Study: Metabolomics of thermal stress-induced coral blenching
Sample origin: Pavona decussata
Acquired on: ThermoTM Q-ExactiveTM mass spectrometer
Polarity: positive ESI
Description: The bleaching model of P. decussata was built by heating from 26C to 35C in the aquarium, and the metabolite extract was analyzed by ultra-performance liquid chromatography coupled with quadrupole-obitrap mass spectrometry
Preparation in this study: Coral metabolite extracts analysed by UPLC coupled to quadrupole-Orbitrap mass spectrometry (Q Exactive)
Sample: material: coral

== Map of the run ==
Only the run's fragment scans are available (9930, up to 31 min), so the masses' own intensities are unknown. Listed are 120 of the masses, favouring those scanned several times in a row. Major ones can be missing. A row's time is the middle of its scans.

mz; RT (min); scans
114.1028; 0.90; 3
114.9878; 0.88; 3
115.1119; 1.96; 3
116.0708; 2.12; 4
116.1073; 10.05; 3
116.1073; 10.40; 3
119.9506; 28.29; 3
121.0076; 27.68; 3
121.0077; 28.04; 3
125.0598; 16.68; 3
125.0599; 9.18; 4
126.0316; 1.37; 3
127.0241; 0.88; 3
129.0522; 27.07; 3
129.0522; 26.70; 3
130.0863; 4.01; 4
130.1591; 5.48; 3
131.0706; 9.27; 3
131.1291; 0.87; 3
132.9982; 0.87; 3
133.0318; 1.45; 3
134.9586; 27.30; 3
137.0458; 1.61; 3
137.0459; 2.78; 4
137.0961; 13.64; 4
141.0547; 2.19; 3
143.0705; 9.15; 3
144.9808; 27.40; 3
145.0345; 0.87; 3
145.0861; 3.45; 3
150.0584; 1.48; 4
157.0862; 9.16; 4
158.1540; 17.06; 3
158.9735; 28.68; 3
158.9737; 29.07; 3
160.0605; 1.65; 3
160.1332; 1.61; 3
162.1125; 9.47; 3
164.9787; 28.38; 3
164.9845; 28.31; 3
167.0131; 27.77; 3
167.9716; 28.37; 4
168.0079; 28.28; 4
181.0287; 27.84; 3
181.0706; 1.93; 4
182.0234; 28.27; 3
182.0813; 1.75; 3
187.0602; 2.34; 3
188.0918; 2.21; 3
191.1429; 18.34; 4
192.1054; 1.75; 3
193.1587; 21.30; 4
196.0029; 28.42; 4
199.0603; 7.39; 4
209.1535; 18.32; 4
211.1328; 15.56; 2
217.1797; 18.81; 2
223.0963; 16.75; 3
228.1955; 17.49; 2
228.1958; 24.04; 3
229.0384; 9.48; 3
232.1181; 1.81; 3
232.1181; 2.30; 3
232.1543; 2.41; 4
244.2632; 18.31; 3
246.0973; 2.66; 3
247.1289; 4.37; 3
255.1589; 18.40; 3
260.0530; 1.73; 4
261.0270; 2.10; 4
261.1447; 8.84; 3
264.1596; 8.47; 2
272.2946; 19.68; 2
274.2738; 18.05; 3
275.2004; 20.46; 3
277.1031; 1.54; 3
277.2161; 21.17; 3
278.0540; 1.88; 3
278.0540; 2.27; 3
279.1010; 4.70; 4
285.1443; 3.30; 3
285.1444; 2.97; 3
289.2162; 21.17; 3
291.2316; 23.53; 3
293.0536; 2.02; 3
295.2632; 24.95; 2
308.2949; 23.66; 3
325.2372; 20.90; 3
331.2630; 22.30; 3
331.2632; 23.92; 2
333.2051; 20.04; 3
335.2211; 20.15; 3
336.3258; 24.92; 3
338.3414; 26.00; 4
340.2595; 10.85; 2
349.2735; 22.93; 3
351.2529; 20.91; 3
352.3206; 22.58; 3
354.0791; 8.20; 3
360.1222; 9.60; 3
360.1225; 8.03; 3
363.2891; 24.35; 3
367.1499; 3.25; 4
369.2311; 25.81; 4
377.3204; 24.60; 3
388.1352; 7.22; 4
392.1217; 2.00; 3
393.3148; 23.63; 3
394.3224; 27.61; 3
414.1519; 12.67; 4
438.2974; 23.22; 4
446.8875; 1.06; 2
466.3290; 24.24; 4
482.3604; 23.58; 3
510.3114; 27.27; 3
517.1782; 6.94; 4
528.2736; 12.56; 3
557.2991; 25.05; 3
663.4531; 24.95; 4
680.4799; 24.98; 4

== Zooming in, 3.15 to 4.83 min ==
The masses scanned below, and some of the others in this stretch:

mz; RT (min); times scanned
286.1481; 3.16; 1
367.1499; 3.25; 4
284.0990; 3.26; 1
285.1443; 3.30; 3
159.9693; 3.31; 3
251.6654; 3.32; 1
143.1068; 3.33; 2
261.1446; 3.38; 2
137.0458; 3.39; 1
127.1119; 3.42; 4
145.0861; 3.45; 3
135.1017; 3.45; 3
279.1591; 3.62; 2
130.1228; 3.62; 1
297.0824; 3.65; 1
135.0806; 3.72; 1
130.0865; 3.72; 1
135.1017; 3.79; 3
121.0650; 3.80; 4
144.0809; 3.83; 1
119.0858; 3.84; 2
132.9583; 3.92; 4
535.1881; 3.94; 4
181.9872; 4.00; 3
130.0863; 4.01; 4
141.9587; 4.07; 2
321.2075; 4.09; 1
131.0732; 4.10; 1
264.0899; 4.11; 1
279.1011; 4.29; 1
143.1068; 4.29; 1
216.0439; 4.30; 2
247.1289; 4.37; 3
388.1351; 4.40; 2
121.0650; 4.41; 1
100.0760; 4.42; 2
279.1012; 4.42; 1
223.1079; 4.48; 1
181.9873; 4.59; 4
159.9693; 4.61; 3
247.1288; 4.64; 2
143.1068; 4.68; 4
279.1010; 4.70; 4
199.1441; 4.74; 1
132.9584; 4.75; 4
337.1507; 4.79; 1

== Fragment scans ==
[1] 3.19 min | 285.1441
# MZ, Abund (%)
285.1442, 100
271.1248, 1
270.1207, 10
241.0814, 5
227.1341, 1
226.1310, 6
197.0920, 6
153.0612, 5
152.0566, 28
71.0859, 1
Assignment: Assigned ions: 241.0814 C10H13N2O5+, 197.0920 C9H13N2O3+, 152.0566 C4H10NO5+. Likely Palythene, CC=CNC1=C(OC)C(=NCC(=O)O)CC(O)(CO)C1 (C13H20N2O5, [M+H]+).
Ranked candidates for C13H20N2O5 [M+H]+: 84% Palythene, CC=CNC1=C(OC)C(=NCC(=O)O)CC(O)(CO)C1; 16% other

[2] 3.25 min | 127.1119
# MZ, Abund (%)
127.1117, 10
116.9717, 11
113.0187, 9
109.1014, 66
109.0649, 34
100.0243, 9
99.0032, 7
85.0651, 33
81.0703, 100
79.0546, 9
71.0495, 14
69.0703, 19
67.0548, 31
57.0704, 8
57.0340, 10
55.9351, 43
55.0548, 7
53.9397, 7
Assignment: Assigned product ions: 109.1014 C8H13+, 81.0703 C6H9+. C8H15O+; most likely C8H14O as [M+H]+. No structure assigned.

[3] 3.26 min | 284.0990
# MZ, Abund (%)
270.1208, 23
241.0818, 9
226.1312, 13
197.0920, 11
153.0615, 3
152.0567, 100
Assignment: Peaks explained: 197.0920 C9H13N2O3+, 152.0567 C5H6N5O+. C10H14N5O5+; most likely C10H13N5O5 as [M+H]+. No structure assigned.
Ranked candidates for C10H13N5O5 [M+H]+: 33% Guanosine, Nc1nc2c(ncn2C2OC(CO)C(O)C2O)c(=O)[nH]1; 5% Crotonoside, Nc1nc(O)nc2c1ncn2C1OC(CO)C(O)C1O; 62% other

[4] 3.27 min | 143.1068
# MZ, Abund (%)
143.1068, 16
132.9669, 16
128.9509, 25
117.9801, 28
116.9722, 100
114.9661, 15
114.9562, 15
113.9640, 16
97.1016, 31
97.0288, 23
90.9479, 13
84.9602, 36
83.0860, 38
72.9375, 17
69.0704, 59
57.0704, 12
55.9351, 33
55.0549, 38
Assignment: Neutral losses: CH2O2 to 97.1016, C2H4O2 to 83.0860. Peaks explained: 97.1016 C7H13+, 83.0860 C6H11+, 69.0704 C5H9+, 57.0704 C4H9+, 55.0549 C4H7+. C8H15O2+; most likely C8H14O2 as [M+H]+. No structure assigned. Much of the strong signal is not assigned to this ion.

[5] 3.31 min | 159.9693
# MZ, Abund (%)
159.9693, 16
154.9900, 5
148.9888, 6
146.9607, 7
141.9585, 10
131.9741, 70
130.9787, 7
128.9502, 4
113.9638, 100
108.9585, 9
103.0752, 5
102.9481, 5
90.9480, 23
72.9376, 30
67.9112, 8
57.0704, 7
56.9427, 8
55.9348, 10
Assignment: Reads as inorganic or metal-containing ion.

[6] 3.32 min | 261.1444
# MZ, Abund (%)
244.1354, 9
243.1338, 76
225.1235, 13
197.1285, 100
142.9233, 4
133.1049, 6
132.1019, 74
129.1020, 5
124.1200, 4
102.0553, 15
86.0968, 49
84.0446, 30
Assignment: C11H21N2O5+; most likely C11H20N2O5 as [M+H]+. No structure assigned.
Ranked candidates for C11H20N2O5 [M+H]+: 34% Glu-Leu, CC(C)CC(NC(=O)C(N)CCC(=O)O)C(=O)O; 5% glutamylisoleucine, CCC(C)C(NC(=O)C(N)CCC(=O)O)C(=O)O; 61% other

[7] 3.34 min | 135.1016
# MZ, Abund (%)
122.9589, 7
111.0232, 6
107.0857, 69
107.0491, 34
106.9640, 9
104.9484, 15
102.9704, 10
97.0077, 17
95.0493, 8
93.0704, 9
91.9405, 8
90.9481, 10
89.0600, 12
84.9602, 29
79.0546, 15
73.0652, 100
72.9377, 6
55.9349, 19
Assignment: Neutral losses: C2H6O to 89.0600. Assigned product ions: 89.0600 C4H9O2+, 73.0652 C4H9O+. C6H15O3+; most likely C6H14O3 as [M+H]+. No structure assigned.

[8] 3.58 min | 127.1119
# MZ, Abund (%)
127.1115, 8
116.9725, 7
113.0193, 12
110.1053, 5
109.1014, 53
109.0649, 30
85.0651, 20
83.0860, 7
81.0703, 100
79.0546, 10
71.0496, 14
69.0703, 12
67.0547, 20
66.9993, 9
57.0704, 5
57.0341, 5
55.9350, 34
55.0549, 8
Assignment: Fragments: 109.1014 C8H13+, 85.0651 C5H9O+, 81.0703 C6H9+, 67.0547 C5H7+. C8H15O+; most likely C8H14O as [M+H]+. No structure assigned.

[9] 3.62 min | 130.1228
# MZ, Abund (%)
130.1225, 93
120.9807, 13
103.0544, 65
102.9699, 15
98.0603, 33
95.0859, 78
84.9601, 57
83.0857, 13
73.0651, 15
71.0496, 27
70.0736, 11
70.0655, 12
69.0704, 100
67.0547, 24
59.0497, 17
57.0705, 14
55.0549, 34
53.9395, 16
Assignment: Peaks explained: 95.0859 C7H11+, 71.0496 C4H7O+, 69.0704 C5H9+, 55.0549 C4H7+. Composition C7H16NO+; not identified further.

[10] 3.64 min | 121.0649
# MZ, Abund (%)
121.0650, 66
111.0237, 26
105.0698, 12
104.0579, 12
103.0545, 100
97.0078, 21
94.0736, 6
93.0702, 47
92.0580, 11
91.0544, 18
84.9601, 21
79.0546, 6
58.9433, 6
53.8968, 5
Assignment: Assigned ions: 103.0545 C8H7+, 93.0702 C7H9+. Composition C8H9O+; not identified further.

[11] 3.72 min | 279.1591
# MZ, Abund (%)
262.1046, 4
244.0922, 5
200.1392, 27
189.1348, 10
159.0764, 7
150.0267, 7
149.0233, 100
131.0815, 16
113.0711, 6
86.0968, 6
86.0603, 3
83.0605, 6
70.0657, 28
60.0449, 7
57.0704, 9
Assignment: Fragments with one fitting formula: 131.0815 C5H11N2O2+, 86.0968 C5H12N+, 70.0657 C4H8N+, 60.0449 C2H6NO+, 57.0704 C4H9+.

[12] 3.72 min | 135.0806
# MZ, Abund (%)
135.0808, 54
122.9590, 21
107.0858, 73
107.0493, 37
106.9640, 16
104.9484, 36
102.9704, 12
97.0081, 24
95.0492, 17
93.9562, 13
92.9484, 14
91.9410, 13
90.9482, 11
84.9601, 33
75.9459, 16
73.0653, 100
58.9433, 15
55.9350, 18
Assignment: Neutral losses: CO to 107.0858, C2H4 to 107.0493. Assigned product ions: 107.0858 C8H11+, 107.0493 C7H7O+, 95.0492 C6H7O+. Composition C9H11O+; not identified further.

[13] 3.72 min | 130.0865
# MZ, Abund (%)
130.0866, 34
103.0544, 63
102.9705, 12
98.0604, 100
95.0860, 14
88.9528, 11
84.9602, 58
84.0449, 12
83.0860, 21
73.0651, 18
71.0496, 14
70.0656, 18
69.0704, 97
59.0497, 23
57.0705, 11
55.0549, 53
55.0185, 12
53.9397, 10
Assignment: Fragment formulas: 98.0604 C5H8NO+, 69.0704 C5H9+. Composition C6H12NO2+; not identified further.

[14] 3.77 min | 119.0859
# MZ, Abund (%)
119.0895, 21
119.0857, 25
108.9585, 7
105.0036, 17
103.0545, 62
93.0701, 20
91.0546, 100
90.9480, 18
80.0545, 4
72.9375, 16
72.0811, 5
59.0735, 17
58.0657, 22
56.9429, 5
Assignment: Composition C9H11+; not identified further.

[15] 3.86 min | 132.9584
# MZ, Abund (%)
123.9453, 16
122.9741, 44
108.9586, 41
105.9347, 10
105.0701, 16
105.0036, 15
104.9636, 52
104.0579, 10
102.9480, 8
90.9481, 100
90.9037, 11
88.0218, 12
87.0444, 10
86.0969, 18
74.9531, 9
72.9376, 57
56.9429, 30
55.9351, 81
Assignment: Reads as inorganic or metal-containing ion.

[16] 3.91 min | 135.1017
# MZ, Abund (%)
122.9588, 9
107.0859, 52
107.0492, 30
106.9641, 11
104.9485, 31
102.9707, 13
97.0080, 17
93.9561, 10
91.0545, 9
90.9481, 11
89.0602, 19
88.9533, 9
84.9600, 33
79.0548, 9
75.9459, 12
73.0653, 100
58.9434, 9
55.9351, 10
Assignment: Neutral losses: C2H6O to 89.0602. Assigned product ions: 89.0602 C4H9O2+, 73.0653 C4H9O+. C6H15O3+; most likely C6H14O3 as [M+H]+. No structure assigned. Much of the strong signal is not assigned to this ion.

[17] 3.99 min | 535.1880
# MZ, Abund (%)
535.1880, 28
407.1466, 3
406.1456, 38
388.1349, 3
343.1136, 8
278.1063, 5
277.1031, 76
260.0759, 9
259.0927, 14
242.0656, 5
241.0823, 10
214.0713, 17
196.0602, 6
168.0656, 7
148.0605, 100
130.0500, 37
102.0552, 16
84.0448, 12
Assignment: Assigned product ions: 406.1456 C15H24N3O10+, 277.1031 C10H17N2O7+, 148.0605 C5H10NO4+, 130.0500 C5H8NO3+. C20H31N4O13+; most likely C20H30N4O13 as [M+H]+. No structure assigned.
Ranked candidates for C20H30N4O13 [M+H]+: 15% NC(CCC(=O)NC(CCC(=O)NC(CCC(=O)NC(CCC(=O)O)C(=O)O)C(=O)O)C(=O)O)C(=O)O (in silico); 14% NC(CCC(=O)NC(CCC(=O)NC(CCC(=O)O)C(=O)NC(CCC(=O)O)C(=O)O)C(=O)O)C(=O)O; 10% NC(CCC(=O)NC(CCC(=O)O)C(=O)NC(CCC(=O)NC(CCC(=O)O)C(=O)O)C(=O)O)C(=O)O; 61% other

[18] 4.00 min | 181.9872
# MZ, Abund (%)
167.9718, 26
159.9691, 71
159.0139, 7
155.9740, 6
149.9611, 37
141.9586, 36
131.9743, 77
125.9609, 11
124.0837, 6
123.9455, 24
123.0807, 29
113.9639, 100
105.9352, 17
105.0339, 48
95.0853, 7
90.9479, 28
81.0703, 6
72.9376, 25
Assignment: Reads as inorganic or metal-containing ion.

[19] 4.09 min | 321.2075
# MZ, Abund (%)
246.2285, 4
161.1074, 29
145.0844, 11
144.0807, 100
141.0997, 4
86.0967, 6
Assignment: Peaks explained: 161.1074 C10H13N2+, 144.0807 C10H10N+, 86.0967 C5H12N+. Composition C20H25N4+; not identified further. Likely class: Indoles and derivatives.

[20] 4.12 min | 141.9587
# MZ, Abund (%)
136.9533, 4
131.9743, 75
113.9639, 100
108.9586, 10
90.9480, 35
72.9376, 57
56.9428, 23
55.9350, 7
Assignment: Reads as inorganic or metal-containing ion.

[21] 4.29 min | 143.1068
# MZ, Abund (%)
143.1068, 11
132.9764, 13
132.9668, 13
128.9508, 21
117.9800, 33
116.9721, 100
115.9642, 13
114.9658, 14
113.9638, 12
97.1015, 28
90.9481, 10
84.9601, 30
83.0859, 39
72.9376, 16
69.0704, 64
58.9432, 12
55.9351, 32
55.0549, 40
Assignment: Neutral losses: CH2O2 to 97.1015, C2H4O2 to 83.0859. Peaks explained: 97.1015 C7H13+, 83.0859 C6H11+, 69.0704 C5H9+, 55.0549 C4H7+. C8H15O2+; most likely C8H14O2 as [M+H]+. No structure assigned. Much of the strong signal is not assigned to this ion.

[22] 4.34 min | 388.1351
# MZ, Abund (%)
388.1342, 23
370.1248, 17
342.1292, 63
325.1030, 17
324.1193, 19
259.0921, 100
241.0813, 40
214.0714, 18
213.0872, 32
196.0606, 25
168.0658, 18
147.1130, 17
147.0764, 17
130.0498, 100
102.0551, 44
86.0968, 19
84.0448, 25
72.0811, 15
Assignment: Peaks explained: 342.1292 C14H20N3O7+, 259.0921 C10H15N2O6+, 213.0872 C9H13N2O4+, 130.0498 C5H8NO3+, 102.0551 C4H8NO2+, 84.0448 C4H6NO+. Composition C15H22N3O9+; not identified further.

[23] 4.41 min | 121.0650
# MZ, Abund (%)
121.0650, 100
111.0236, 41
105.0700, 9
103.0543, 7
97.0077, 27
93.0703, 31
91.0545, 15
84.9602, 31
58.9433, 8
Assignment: Neutral losses: H2O to 103.0543, CO to 93.0703, CH2O to 91.0545. Fragments: 93.0703 C7H9+, 91.0545 C7H7+. Composition C8H9O+; not identified further.

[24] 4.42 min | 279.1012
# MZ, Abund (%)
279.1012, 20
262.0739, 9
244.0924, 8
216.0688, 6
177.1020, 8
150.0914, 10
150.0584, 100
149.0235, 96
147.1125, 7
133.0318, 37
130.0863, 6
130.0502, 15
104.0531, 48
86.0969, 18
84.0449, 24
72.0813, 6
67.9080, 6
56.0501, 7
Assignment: Assigned ions: 150.0584 C5H12NO2S+, 104.0531 C4H10NS+. Formula C10H18N2O5S, ion [M+H]+. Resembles gamma-Glutamylmethionine (CSCCC(N=C(O)CCC(N)C(=O)O)C(=O)O) but not peak for peak; possibly an isomer.

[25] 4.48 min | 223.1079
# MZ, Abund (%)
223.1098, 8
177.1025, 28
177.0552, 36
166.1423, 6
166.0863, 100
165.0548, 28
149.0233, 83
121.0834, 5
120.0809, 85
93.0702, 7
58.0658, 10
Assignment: Losses: CH2O2 (formic acid (or H2O + CO)) to 177.1025. Diagnostic: 120.0809 phenylalanine immonium. C11H14N2O3, [M+H]+: Glycyl-L-phenylalanine or an isomer (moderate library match). NCC(=O)NC(Cc1ccccc1)C(=O)O

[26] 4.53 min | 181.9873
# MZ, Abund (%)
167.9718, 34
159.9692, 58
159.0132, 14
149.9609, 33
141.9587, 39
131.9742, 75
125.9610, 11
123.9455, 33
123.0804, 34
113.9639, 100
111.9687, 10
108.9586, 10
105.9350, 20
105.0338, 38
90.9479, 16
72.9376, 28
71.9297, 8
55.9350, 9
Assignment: Reads as inorganic or metal-containing ion.

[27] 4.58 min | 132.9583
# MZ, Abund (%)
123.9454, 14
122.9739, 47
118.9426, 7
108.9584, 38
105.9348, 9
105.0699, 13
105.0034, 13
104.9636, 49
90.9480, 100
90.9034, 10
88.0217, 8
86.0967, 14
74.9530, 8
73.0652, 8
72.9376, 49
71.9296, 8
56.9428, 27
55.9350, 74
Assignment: Reads as inorganic or metal-containing ion.

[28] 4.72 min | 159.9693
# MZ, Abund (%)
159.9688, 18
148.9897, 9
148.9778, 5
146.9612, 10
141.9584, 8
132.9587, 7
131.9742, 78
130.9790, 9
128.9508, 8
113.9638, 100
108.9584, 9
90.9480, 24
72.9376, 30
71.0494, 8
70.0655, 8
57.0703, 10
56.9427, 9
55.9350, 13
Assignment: Reads as inorganic or metal-containing ion.

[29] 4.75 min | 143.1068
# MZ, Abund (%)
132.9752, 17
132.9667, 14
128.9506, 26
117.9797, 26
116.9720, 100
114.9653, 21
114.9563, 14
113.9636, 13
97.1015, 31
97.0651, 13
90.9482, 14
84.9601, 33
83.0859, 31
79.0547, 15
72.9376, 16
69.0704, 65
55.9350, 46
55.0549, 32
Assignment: Neutral losses: CH2O2 to 97.1015, C2H6O to 97.0651, C2H4O2 to 83.0859. Fragments with one fitting formula: 97.1015 C7H13+, 97.0651 C6H9O+, 83.0859 C6H11+, 69.0704 C5H9+, 55.0549 C4H7+.

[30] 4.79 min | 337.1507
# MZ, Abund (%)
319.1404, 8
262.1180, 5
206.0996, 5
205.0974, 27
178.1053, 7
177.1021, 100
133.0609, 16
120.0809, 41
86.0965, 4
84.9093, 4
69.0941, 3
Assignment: Fragments: 205.0974 C11H13N2O2+, 177.1021 C10H13N2O+, 120.0809 C8H10N+. [M+H]+ of C15H20N4O5; a weak lead is NCC(=O)NC(Cc1ccccc1)C(=O)NCC(=O)NCC(=O)O or something close to it.

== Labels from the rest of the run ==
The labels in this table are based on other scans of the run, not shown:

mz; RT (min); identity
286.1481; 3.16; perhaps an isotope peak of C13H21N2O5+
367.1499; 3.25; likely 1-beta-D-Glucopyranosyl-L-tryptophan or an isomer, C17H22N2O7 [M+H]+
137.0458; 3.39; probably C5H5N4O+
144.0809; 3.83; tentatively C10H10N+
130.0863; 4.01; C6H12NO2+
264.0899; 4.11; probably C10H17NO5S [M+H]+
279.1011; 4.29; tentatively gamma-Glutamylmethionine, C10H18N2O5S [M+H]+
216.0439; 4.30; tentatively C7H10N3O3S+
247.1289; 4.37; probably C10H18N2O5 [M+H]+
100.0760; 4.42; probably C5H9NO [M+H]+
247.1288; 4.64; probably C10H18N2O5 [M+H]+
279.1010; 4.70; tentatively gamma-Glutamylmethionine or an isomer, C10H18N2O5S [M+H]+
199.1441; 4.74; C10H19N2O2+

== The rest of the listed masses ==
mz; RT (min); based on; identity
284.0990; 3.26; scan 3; probably C10H13N5O5 [M+H]+
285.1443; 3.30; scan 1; likely Palythene, C13H20N2O5 [M+H]+
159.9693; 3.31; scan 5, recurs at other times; probably an inorganic or metal-containing ion (perhaps background, or a peak's tail)
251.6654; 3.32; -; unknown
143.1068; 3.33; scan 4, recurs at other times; probably C8H14O2 [M+H]+ (the spectrum may be mixed) (perhaps background, or a peak's tail)
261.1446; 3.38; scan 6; probably C11H20N2O5 [M+H]+
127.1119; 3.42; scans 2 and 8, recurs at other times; probably C8H14O [M+H]+ (perhaps background, or a peak's tail)
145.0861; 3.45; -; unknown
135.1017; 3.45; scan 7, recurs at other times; probably C6H14O3 [M+H]+ (perhaps background, or a peak's tail)
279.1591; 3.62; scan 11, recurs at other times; unknown (perhaps background, or a peak's tail)
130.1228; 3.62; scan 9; C7H16NO+
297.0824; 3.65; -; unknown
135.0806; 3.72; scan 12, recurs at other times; probably C9H11O+ (perhaps background, or a peak's tail)
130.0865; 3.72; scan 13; C6H12NO2+
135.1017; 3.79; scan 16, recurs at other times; probably C6H14O3 [M+H]+ (the spectrum may be mixed) (perhaps background, or a peak's tail)
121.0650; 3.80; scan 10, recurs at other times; C8H9O+ (perhaps background, or a peak's tail)
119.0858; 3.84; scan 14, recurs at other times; C9H11+ (perhaps background, or a peak's tail)
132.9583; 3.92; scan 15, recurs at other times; probably an inorganic or metal-containing ion (perhaps background, or a peak's tail)
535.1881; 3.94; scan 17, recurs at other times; probably C20H30N4O13 [M+H]+ (perhaps background, or a peak's tail)
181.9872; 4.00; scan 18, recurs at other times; probably an inorganic or metal-containing ion (perhaps background, or a peak's tail)
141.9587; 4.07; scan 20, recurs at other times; probably an inorganic or metal-containing ion (perhaps background, or a peak's tail)
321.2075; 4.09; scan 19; C20H25N4+
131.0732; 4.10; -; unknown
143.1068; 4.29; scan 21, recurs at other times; probably C8H14O2 [M+H]+ (the spectrum may be mixed) (perhaps background, or a peak's tail)
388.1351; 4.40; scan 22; C15H22N3O9+
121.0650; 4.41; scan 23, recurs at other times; probably C8H9O+ (perhaps background, or a peak's tail)
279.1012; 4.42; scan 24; tentatively gamma-Glutamylmethionine or an isomer, C10H18N2O5S [M+H]+
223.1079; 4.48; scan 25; tentatively Glycyl-L-phenylalanine or an isomer, C11H14N2O3 [M+H]+
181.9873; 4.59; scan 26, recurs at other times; probably an inorganic or metal-containing ion (perhaps background, or a peak's tail)
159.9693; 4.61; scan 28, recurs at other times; probably an inorganic or metal-containing ion (perhaps background, or a peak's tail)
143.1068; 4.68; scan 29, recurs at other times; unknown (perhaps background, or a peak's tail)
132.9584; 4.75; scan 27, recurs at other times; probably an inorganic or metal-containing ion (perhaps background, or a peak's tail)
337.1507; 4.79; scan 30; tentatively NCC(=O)NC(Cc1ccccc1)C(=O)NCC(=O)NCC(=O)O or an isomer, C15H20N4O5 [M+H]+